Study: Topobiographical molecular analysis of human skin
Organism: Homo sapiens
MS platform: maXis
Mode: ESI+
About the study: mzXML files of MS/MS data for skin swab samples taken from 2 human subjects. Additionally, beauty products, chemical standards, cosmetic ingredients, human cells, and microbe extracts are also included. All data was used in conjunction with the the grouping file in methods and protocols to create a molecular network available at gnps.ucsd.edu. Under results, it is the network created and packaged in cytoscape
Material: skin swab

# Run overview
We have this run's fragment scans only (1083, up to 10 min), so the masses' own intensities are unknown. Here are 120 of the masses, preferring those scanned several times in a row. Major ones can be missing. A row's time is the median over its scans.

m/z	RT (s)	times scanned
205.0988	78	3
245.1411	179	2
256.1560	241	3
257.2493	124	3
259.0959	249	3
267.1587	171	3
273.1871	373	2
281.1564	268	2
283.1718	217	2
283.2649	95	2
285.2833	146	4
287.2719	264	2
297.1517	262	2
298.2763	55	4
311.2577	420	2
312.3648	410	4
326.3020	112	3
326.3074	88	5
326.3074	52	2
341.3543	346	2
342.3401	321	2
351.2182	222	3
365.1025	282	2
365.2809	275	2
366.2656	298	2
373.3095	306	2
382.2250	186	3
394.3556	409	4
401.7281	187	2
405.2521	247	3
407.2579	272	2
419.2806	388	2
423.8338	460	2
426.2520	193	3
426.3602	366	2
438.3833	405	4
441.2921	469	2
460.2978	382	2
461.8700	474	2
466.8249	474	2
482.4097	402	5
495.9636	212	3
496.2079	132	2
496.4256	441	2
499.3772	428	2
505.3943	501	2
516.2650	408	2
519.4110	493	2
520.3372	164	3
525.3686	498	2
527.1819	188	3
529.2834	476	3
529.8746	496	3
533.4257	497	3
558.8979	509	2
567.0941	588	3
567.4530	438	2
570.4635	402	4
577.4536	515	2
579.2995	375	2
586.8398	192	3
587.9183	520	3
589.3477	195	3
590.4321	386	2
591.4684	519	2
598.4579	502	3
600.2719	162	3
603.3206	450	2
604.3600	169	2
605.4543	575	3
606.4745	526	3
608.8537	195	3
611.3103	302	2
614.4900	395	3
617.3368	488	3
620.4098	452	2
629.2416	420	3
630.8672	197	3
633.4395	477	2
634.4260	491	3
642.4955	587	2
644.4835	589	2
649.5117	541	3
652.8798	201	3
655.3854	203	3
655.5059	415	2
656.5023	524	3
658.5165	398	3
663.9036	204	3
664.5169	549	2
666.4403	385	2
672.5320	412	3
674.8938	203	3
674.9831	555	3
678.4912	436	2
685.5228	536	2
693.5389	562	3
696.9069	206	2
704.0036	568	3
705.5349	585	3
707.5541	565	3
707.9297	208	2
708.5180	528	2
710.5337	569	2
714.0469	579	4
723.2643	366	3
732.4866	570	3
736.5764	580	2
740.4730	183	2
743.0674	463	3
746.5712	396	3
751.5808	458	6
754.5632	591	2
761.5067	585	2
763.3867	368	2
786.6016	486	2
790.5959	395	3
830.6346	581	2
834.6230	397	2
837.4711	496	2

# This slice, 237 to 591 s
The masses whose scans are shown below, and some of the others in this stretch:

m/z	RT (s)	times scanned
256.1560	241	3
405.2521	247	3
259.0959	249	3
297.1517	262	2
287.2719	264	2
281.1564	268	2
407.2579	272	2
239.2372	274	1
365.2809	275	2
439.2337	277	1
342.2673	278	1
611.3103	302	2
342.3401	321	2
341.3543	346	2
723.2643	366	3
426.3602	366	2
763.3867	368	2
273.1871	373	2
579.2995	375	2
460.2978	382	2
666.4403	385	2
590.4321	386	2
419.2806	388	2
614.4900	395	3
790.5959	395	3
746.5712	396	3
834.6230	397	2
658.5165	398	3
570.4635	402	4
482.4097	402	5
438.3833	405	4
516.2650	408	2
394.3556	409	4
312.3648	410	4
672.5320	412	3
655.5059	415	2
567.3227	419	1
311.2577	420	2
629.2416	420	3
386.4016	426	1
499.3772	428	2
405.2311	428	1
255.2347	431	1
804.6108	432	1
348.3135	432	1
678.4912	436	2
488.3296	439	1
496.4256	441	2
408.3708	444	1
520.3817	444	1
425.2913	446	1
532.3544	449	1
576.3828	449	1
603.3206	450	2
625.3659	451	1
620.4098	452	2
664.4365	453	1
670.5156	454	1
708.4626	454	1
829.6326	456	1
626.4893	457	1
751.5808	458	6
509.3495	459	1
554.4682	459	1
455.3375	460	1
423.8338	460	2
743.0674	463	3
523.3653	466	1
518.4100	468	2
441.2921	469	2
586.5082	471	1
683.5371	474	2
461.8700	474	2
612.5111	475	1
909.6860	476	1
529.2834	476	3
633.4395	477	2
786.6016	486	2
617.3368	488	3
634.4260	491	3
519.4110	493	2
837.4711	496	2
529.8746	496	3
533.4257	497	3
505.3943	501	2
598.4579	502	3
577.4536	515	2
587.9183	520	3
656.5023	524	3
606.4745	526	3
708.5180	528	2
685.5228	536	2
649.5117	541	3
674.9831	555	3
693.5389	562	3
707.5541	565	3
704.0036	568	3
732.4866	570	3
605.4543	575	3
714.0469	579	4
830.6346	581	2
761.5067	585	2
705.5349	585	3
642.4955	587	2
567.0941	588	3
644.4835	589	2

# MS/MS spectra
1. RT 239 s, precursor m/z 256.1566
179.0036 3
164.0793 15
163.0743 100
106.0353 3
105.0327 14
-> Ion formula probably C13H22NO4+. This scan alone may not settle the call. (p = 0.71).
Peak assignments:
m/z 163.0743 C10H11O2+
m/z 105.0327 C7H5O+

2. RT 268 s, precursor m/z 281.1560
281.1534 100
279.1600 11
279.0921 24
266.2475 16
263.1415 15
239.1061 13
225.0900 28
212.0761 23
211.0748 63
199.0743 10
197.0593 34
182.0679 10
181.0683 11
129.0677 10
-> Ion formula probably C19H21O2+. (p = 0.68).
Chance of each structure for C19H20O2 [M+H]+:
0.33 4-O-Methylhonokiol, C=CCc1ccc(O)c(-c2ccc(OC)c(CC=C)c2)c1
0.67 none of these
Peak assignments:
m/z 281.1534 C19H21O2+ (precursor)
m/z 263.1415 C19H19O+
m/z 239.1061 C16H15O2+
m/z 225.0900 C15H13O2+
m/z 211.0748 C14H11O2+
m/z 199.0743 C13H11O2+
m/z 197.0593 C13H9O2+
m/z 129.0677 C10H9+

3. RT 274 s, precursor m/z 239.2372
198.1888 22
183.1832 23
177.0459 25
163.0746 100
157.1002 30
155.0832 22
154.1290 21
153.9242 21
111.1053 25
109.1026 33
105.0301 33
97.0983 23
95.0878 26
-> Ion formula probably C16H31O+. Another ion of the same compound would help confirm this. Much of the strong signal is not assigned to this ion.

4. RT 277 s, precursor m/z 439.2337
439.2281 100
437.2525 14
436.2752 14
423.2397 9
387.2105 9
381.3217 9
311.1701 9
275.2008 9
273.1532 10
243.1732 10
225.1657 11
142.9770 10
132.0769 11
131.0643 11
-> Ion formula probably C21H36NaO8+. Another ion of the same compound would help confirm this.

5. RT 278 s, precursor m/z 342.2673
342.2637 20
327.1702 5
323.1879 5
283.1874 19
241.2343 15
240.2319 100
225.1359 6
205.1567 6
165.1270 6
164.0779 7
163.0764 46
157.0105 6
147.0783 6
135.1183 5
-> Ion formula probably C19H36NO4+. (p = 0.65).
Peak assignments:
m/z 342.2637 C19H36NO4+ (precursor)
m/z 283.1874 C16H27O4+
m/z 240.2319 C15H30NO+
m/z 165.1270 C11H17O+
m/z 147.0783 C10H11O+

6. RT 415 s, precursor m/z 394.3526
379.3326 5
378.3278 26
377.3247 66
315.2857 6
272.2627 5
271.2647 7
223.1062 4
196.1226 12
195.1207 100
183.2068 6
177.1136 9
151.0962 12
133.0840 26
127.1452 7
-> Ion C21H48NO5+, likely [M+NH4]+ of C21H44O5; structure open. (p = 0.87).
Chance of each structure for C21H44O5 [M+NH4]+:
0.24 2-[2-[2-(2-tridecoxyethoxy)ethoxy]ethoxy]ethanol, CCCCCCCCCCCCCOCCOCCOCCOCCO
0.03 2-[2-[2-[2-(11-methyldodecoxy)ethoxy]ethoxy]ethoxy]ethanol, CC(C)CCCCCCCCCCOCCOCCOCCOCCO
0.73 none of these
Peak assignments:
m/z 377.3247 C21H45O5+
m/z 315.2857 C19H39O3+
m/z 195.1207 C8H19O5+
m/z 151.0962 C6H15O4+

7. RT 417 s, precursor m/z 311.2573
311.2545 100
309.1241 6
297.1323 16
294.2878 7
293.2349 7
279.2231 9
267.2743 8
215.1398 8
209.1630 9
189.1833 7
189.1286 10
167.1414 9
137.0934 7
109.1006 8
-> Ion formula probably C19H35O3+. This scan alone may not settle the call.

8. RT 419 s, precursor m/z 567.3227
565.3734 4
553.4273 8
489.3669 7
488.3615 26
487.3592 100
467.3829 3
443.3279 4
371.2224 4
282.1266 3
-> Tentatively CCCCCCCCCCCCCOCCOCCOCCOCCOCCOCCOS(=O)(=O)O or a related isomer (C25H52O10S, [M+Na]+). (p = 0.61).
Peak assignments:
m/z 487.3592 C25H52NaO7+

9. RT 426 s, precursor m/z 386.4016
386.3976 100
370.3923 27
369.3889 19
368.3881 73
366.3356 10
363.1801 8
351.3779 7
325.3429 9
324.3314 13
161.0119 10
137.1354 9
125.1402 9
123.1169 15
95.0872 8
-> Ion formula probably C24H52NO2+. This scan alone may not settle the call.

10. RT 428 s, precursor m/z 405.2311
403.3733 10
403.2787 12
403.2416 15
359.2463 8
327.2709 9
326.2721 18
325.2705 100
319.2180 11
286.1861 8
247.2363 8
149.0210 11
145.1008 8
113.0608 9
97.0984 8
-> Ion C18H38NaO6S+, likely [M+Na]+ of C18H38O6S; structure open. This scan alone may not settle the call. (p = 0.81).
Chance of each structure for C18H38O6S [M+Na]+:
0.35 2-(2-tetradecoxyethoxy)ethyl hydrogen sulfate, CCCCCCCCCCCCCCOCCOCCOS(=O)(=O)O
0.65 none of these
Peak assignments:
m/z 325.2705 C18H38NaO3+
m/z 145.1008 C11H13+
m/z 113.0608 C6H9O2+

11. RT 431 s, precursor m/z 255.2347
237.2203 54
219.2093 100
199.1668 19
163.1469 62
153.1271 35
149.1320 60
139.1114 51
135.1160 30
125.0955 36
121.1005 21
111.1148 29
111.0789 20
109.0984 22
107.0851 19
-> Ion formula probably C16H31O2+. (p = 0.80).
Peak assignments:
m/z 237.2203 C16H29O+
m/z 219.2093 C16H27+
m/z 199.1668 C12H23O2+
m/z 153.1271 C10H17O+
m/z 139.1114 C9H15O+
m/z 135.1160 C10H15+
m/z 125.0955 C8H13O+
m/z 121.1005 C9H13+
m/z 111.1148 C8H15+
m/z 111.0789 C7H11O+
m/z 107.0851 C8H11+

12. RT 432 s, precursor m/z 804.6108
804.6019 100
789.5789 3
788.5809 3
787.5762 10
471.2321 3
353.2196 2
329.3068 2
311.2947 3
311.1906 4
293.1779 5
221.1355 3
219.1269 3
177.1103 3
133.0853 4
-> Ion formula probably C40H86NO14+. (p = 0.84). Class: Organooxygen compounds. This scan alone may not settle the call.
Peak assignments:
m/z 804.6019 C40H86NO14+ (precursor)
m/z 787.5762 C40H83O14+
m/z 311.2947 C20H39O2+
m/z 221.1355 C10H21O5+
m/z 177.1103 C8H17O4+
m/z 133.0853 C6H13O3+

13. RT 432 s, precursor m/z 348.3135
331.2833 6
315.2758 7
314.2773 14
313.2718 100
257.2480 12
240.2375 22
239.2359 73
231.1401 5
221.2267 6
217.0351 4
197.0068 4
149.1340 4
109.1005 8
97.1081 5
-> A weak lead: MG 16:0, C19H38O4, [M+NH4]+. (p = 0.53).
Peak assignments:
m/z 331.2833 C19H39O4+
m/z 313.2718 C19H37O3+
m/z 257.2480 C16H33O2+
m/z 239.2359 C16H31O+
m/z 221.2267 C16H29+
m/z 109.1005 C8H13+

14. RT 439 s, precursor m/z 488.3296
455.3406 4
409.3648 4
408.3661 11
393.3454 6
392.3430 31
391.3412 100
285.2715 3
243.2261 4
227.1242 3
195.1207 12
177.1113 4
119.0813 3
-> Tentatively CCCCCCCCCCCCCCOCCOCCOCCOCCOS(=O)(=O)O or a related isomer (C22H46O8S, [M+NH4]+). (p = 0.59).
Peak assignments:
m/z 391.3412 C22H47O5+

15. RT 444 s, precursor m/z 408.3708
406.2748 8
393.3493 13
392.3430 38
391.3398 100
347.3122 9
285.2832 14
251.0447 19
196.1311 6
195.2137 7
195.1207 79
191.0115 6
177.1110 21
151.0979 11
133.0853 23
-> Tentatively 2-[2-[2-(2-tetradecoxyethoxy)ethoxy]ethoxy]ethanol, CCCCCCCCCCCCCCOCCOCCOCCOCCO or a related isomer (C22H46O5, [M+NH4]+). (p = 0.57).
Peak assignments:
m/z 391.3398 C22H47O5+
m/z 347.3122 C20H43O4+
m/z 195.1207 C8H19O5+

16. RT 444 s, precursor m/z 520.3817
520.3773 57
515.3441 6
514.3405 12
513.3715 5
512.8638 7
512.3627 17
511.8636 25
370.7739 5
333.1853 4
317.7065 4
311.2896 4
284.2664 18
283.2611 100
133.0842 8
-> Ion formula probably C25H55NNaO8+. Another ion of the same compound would help confirm this. (p = 0.52).
Peak assignments:
m/z 520.3773 C25H55NNaO8+ (precursor)
m/z 283.2611 C18H35O2+
m/z 133.0842 C6H13O3+

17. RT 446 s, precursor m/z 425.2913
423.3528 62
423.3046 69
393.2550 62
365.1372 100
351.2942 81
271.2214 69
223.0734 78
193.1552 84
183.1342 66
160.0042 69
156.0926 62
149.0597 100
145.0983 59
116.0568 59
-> Ion formula probably C22H42NaO6+. Another ion of the same compound would help confirm this.

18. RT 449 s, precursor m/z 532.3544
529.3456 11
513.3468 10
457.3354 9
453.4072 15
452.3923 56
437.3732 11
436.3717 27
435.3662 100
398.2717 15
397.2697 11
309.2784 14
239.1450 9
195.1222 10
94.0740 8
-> Ion formula probably C24H54NO9S+. This scan alone may not settle the call.

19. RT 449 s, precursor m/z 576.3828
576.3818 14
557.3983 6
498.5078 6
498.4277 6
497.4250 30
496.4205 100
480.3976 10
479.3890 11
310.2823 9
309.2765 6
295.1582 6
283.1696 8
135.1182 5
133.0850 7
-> Ion formula probably C26H58NO10S+. Another ion of the same compound would help confirm this.

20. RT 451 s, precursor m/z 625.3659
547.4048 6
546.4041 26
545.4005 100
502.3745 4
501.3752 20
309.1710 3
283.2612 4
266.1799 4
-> Tentatively CCCCCCCCCCCCCCOCCOCCOCCOCCOCCOCCOCCOS(=O)(=O)O or a related isomer (C28H58O11S, [M+Na]+). (p = 0.63).
Peak assignments:
m/z 545.4005 C28H58NaO8+
m/z 501.3752 C26H54NaO7+

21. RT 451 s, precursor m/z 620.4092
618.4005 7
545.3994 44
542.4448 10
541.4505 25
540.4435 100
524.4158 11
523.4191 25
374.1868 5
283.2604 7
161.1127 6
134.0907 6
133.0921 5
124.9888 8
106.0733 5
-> Elutes with scan 20, and the two masses fit one molecule, C28H58O11S, as [M+Na]+ there and [M+NH4]+ here. So this ion is probably C28H62NO11S+.

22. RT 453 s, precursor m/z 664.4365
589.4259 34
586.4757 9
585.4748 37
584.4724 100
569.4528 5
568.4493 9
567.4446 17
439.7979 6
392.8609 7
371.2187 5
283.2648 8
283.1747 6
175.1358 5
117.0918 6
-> Ion formula probably C30H66NO12S+.

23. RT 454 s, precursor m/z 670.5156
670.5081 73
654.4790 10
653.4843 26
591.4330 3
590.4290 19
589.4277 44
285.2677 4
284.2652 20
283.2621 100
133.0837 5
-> Tentatively CCCCCCCCCCCCCCCC(=O)OCCOCCOCCOCCOCCOCCOCCOCCOCCO or a related isomer (C34H68O11, [M+NH4]+). This scan alone may not settle the call. (p = 0.52).
Peak assignments:
m/z 670.5081 C34H72NO11+ (precursor)
m/z 654.4790 C33H68NO11+
m/z 653.4843 C34H69O11+
m/z 589.4277 C32H61O9+
m/z 283.2621 C18H35O2+
m/z 133.0837 C6H13O3+

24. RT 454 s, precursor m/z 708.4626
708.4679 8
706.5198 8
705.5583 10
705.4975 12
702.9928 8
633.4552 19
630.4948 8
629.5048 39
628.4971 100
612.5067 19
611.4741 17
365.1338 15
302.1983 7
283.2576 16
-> Ion formula probably C34H71KNO11+. Another ion of the same compound would help confirm this.

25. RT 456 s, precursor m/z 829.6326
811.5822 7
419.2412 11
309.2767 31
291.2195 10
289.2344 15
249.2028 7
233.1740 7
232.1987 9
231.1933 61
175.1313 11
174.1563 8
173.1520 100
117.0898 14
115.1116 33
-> Ion C43H89O14+, likely [M+H]+ of C43H88O14; structure open. (p = 0.89).
Chance of each structure for C43H88O14 [M+H]+:
0.18 CCCCOC(C)COC(C)COC(C)COC(C)COC(C)COC(C)COC(C)COC(C)COC(C)COC(C)COC(C)COC(C)COC(C)CO
0.08 CCCCOCC(C)OCC(C)OCC(C)OCC(C)OCC(C)OCC(C)OCC(C)OCC(C)OCC(C)OCC(C)OCC(C)OCC(C)OCC(C)O (in silico)
0.05 CCCCOCCCOCCCOCCCOCCCOCCCOCCCOCCCOCCCOCCCOCCCOCCCOCCCOCCCO
0.69 none of these
Peak assignments:
m/z 419.2412 C24H35O6+
m/z 309.2767 C20H37O2+
m/z 289.2344 C16H33O4+
m/z 249.2028 C13H29O4+
m/z 233.1740 C12H25O4+
m/z 231.1933 C13H27O3+
m/z 175.1313 C9H19O3+
m/z 173.1520 C10H21O2+
m/z 117.0898 C6H13O2+
m/z 115.1116 C7H15O+

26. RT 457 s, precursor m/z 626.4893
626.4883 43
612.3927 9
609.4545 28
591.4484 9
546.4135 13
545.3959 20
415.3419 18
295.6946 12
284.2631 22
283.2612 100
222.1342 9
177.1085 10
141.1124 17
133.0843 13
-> Tentatively CCCCCCCCCCCCCCCC(=O)OCCOCCOCCOCCOCCOCCOCCOCCO or a related isomer (C32H64O10, [M+NH4]+). This scan alone may not settle the call. (p = 0.51).
Peak assignments:
m/z 609.4545 C32H65O10+
m/z 591.4484 C32H63O9+
m/z 545.3959 C30H57O8+
m/z 283.2612 C18H35O2+
m/z 222.1342 C9H20NO5+
m/z 133.0843 C6H13O3+

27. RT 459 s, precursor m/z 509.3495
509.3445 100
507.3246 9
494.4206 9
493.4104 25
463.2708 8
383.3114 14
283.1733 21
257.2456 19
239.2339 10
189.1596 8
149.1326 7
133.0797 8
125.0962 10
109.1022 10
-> Ion formula probably C27H50NaO7+. Another ion of the same compound would help confirm this. (p = 0.74).
Peak assignments:
m/z 509.3445 C27H50NaO7+ (precursor)
m/z 283.1733 C12H27O7+
m/z 257.2456 C16H33O2+
m/z 239.2339 C16H31O+
m/z 149.1326 C11H17+
m/z 125.0962 C8H13O+
m/z 109.1022 C8H13+

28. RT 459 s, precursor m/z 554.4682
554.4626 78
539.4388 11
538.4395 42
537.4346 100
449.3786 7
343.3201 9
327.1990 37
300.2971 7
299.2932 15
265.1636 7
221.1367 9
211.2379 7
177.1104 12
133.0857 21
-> Tentatively CCCCCCCCCCCCCCCOCCOCCOCCOCCOCCOCCOCCO or a related isomer (C29H60O8, [M+NH4]+). (p = 0.63). Class: Organooxygen compounds.
Peak assignments:
m/z 554.4626 C29H64NO8+ (precursor)
m/z 537.4346 C29H61O8+
m/z 449.3786 C25H53O6+
m/z 327.1990 C14H31O8+
m/z 299.2932 C19H39O2+
m/z 265.1636 C12H25O6+

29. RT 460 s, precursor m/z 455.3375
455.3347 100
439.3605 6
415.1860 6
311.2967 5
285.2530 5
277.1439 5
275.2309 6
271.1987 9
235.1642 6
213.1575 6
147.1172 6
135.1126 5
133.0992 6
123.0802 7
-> Ion formula probably C24H48NaO6+. Another ion of the same compound would help confirm this. (p = 0.86).
Peak assignments:
m/z 455.3347 C24H48NaO6+ (precursor)
m/z 285.2530 C21H33+
m/z 275.2309 C17H32NaO+
m/z 235.1642 C13H24NaO2+
m/z 147.1172 C11H15+
m/z 123.0802 C8H11O+

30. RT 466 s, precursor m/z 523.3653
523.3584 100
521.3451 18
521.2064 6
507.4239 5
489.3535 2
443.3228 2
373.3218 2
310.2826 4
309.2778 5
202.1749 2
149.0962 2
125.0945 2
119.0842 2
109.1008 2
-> Ion formula probably C28H52NaO7+. Another ion of the same compound would help confirm this.

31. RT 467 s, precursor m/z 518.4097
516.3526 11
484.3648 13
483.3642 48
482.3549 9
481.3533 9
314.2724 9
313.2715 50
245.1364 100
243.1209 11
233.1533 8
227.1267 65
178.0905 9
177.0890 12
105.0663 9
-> Ion formula probably C28H56NO7+.
Peak assignments:
m/z 483.3642 C28H51O6+
m/z 313.2715 C19H37O3+
m/z 245.1364 C12H21O5+
m/z 243.1209 C12H19O5+
m/z 233.1533 C15H21O2+
m/z 227.1267 C12H19O4+
m/z 177.0890 C11H13O2+

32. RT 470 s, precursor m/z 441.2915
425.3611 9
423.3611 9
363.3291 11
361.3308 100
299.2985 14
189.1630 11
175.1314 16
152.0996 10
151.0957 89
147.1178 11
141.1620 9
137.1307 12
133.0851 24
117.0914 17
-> Ion C21H45O7S+, likely [M+H]+ of C21H44O7S; structure open. This scan alone may not settle the call. (p = 0.74).
Chance of each structure for C21H44O7S [M+H]+:
0.44 2-[2-(2-pentadecoxyethoxy)ethoxy]ethyl hydrogen sulfate, CCCCCCCCCCCCCCCOCCOCCOCCOS(=O)(=O)O
0.56 none of these
Peak assignments:
m/z 361.3308 C21H45O4+
m/z 189.1630 C14H21+
m/z 175.1314 C9H19O3+
m/z 151.0957 C6H15O4+
m/z 141.1620 C10H21+
m/z 137.1307 C10H17+
m/z 133.0851 C6H13O3+
m/z 117.0914 C6H13O2+

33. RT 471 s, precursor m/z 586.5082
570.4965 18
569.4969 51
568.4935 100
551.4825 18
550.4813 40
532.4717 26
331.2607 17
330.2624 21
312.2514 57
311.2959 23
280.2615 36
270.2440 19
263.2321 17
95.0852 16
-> A weak lead: Cer 34:1;O5, C34H67NO6, [M+H]+. (p = 0.51).
Peak assignments:
m/z 568.4935 C34H66NO5+
m/z 550.4813 C34H64NO4+
m/z 532.4717 C34H62NO3+
m/z 330.2624 C18H36NO4+
m/z 312.2514 C18H34NO3+
m/z 311.2959 C20H39O2+
m/z 280.2615 C18H34NO+
m/z 270.2440 C16H32NO2+
m/z 95.0852 C7H11+

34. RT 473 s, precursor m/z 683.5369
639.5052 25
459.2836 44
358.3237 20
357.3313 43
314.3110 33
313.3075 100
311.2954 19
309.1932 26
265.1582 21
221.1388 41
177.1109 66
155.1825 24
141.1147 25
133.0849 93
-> Ion formula probably C36H75O11+. (p = 0.58).
Chance of each structure for C36H74O11 [M+H]+:
0.39 CCCCCCCCCCCCCCCCOCCOCCOCCOCCOCCOCCOCCOCCOCCOCCO
0.61 none of these
Peak assignments:
m/z 639.5052 C34H71O10+
m/z 357.3313 C22H45O3+
m/z 313.3075 C20H41O2+
m/z 311.2954 C20H39O2+
m/z 265.1582 C19H21O+
m/z 221.1388 C10H21O5+
m/z 177.1109 C8H17O4+
m/z 133.0849 C6H13O3+

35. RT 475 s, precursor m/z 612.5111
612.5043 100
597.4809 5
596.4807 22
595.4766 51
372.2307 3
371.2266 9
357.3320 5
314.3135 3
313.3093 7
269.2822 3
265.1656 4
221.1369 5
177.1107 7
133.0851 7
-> Tentatively CCCCCCCCCCCCCCCCOCCOCCOCCOCCOCCOCCOCCOCCO or a related isomer (C32H66O9, [M+NH4]+). (p = 0.56).
Peak assignments:
m/z 612.5043 C32H70NO9+ (precursor)
m/z 595.4766 C32H67O9+
m/z 371.2266 C16H35O9+
m/z 313.3093 C20H41O2+
m/z 269.2822 C18H37O+

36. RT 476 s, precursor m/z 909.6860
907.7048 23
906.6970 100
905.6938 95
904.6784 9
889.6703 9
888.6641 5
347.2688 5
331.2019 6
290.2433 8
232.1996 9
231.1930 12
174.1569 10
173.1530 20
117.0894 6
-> Ion formula probably C58H94NaO6+. Another ion of the same compound would help confirm this.

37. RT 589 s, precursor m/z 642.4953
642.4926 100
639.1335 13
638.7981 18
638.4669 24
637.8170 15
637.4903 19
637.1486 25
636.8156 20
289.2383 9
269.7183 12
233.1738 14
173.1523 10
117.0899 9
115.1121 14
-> Ion formula probably C36H68NO8+. This scan alone may not settle the call.

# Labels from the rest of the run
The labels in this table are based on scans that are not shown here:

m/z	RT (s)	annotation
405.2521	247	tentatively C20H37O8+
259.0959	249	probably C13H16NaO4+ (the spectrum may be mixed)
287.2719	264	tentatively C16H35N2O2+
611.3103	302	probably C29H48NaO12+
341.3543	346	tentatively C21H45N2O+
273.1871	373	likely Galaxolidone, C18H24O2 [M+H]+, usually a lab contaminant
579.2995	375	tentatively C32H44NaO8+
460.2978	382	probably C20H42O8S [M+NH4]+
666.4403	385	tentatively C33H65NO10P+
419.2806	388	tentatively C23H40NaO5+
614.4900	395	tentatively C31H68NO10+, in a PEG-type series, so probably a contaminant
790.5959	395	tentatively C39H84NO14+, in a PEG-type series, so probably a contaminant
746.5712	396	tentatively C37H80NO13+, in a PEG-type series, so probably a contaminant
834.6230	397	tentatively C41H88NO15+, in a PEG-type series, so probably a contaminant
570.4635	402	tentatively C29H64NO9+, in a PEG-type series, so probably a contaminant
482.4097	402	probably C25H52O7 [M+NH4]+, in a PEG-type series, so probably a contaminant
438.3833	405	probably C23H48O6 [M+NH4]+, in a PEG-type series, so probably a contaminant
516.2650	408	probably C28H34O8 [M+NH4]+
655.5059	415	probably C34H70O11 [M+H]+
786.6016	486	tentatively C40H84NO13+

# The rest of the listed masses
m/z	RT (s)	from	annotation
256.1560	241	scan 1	tentatively C13H22NO4+
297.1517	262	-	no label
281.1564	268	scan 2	tentatively C19H21O2+
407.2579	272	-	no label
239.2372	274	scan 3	tentatively C16H31O+ (the spectrum may be mixed)
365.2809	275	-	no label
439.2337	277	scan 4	tentatively C21H36NaO8+
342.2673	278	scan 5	tentatively C19H36NO4+
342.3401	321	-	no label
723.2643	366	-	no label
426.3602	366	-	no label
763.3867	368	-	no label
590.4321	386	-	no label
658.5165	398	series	likely an ethoxylated polymer, in a series with steps of C2H4O
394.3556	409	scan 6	probably C21H44O5 [M+NH4]+, in a PEG-type series, so probably a contaminant
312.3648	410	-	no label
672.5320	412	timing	probably [M+NH4]+ of the molecule that gives 655.5059 (C34H70O11)
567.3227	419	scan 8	tentatively CCCCCCCCCCCCCOCCOCCOCCOCCOCCOCCOS(=O)(=O)O or an isomer, C25H52O10S [M+Na]+, usually a lab contaminant
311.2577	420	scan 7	tentatively C19H35O3+
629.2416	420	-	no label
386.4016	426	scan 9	tentatively C24H52NO2+
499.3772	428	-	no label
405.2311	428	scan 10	probably C18H38O6S [M+Na]+
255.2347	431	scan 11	tentatively C16H31O2+
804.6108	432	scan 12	tentatively C40H86NO14+
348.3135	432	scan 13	tentatively MG 16:0, C19H38O4 [M+NH4]+
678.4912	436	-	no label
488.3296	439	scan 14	tentatively CCCCCCCCCCCCCCOCCOCCOCCOCCOS(=O)(=O)O or an isomer, C22H46O8S [M+NH4]+, usually a lab contaminant
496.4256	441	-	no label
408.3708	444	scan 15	tentatively 2-[2-[2-(2-tetradecoxyethoxy)ethoxy]ethoxy]ethanol or an isomer, C22H46O5 [M+NH4]+, usually a lab contaminant
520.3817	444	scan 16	tentatively C25H55NNaO8+
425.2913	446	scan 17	tentatively C22H42NaO6+
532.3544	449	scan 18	tentatively C24H54NO9S+, in a PEG-type series, so probably a contaminant
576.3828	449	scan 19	tentatively C26H58NO10S+, in a PEG-type series, so probably a contaminant
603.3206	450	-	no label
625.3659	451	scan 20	tentatively CCCCCCCCCCCCCCOCCOCCOCCOCCOCCOCCOCCOS(=O)(=O)O or an isomer, C28H58O11S [M+Na]+, usually a lab contaminant
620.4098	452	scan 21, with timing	probably [M+NH4]+ of the molecule that gives 625.3659 (C28H58O11S), usually a lab contaminant
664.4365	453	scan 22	tentatively C30H66NO12S+, in a PEG-type series, so probably a contaminant
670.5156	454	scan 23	tentatively CCCCCCCCCCCCCCCC(=O)OCCOCCOCCOCCOCCOCCOCCOCCOCCO or an isomer, C34H68O11 [M+NH4]+, usually a lab contaminant
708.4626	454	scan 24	tentatively C34H71KNO11+, in a PEG-type series, so probably a contaminant
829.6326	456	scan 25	probably C43H88O14 [M+H]+
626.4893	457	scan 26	tentatively CCCCCCCCCCCCCCCC(=O)OCCOCCOCCOCCOCCOCCOCCOCCO or an isomer, C32H64O10 [M+NH4]+, usually a lab contaminant
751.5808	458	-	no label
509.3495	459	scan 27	tentatively C27H50NaO7+
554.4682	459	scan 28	tentatively CCCCCCCCCCCCCCCOCCOCCOCCOCCOCCOCCOCCO or an isomer, C29H60O8 [M+NH4]+, usually a lab contaminant
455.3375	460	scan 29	tentatively C24H48NaO6+
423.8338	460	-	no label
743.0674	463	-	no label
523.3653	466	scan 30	tentatively C28H52NaO7+
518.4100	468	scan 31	tentatively C28H56NO7+
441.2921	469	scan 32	probably C21H44O7S [M+H]+
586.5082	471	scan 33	tentatively Cer 34:1;O5, C34H67NO6 [M+H]+
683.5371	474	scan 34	tentatively C36H75O11+
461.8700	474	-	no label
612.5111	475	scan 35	tentatively CCCCCCCCCCCCCCCCOCCOCCOCCOCCOCCOCCOCCOCCO or an isomer, C32H66O9 [M+NH4]+, usually a lab contaminant
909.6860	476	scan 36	tentatively C58H94NaO6+
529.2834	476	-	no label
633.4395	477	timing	probably [M+K]+ of the molecule that gives 612.5111 (tentatively CCCCCCCCCCCCCCCCOCCOCCOCCOCCOCCOCCOCCOCCO or an isomer), usually a lab contaminant
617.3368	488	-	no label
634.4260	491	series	likely an ethoxylated polymer, in a series with steps of C2H4O
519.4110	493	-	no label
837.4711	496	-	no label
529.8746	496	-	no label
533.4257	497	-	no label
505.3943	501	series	likely an ethoxylated polymer, in a series with steps of C2H4O
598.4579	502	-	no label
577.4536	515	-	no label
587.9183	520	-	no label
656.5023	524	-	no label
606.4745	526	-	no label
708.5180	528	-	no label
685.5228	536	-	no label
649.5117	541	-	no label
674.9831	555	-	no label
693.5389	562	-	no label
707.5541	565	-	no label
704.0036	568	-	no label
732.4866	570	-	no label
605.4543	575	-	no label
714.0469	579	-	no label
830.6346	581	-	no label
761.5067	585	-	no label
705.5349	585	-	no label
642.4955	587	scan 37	tentatively C36H68NO8+
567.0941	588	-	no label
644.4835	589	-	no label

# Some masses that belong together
- At 415 s, 2 masses probably come from one molecule, C34H70O11: 655.5059 [M+H]+ and 672.5320 [M+NH4]+.
- At 451 s, 2 masses probably come from one molecule, tentatively CCCCCCCCCCCCCCOCCOCCOCCOCCOCCOCCOCCOS(=O)(=O)O or an isomer (C28H58O11S), usually a lab contaminant: 625.3659 [M+Na]+ and 620.4098 [M+NH4]+.
- At 475 s, 2 masses probably come from one molecule, tentatively CCCCCCCCCCCCCCCCOCCOCCOCCOCCOCCOCCOCCOCCO or an isomer (C32H66O9), usually a lab contaminant: 612.5111 [M+NH4]+ and 633.4395 [M+K]+.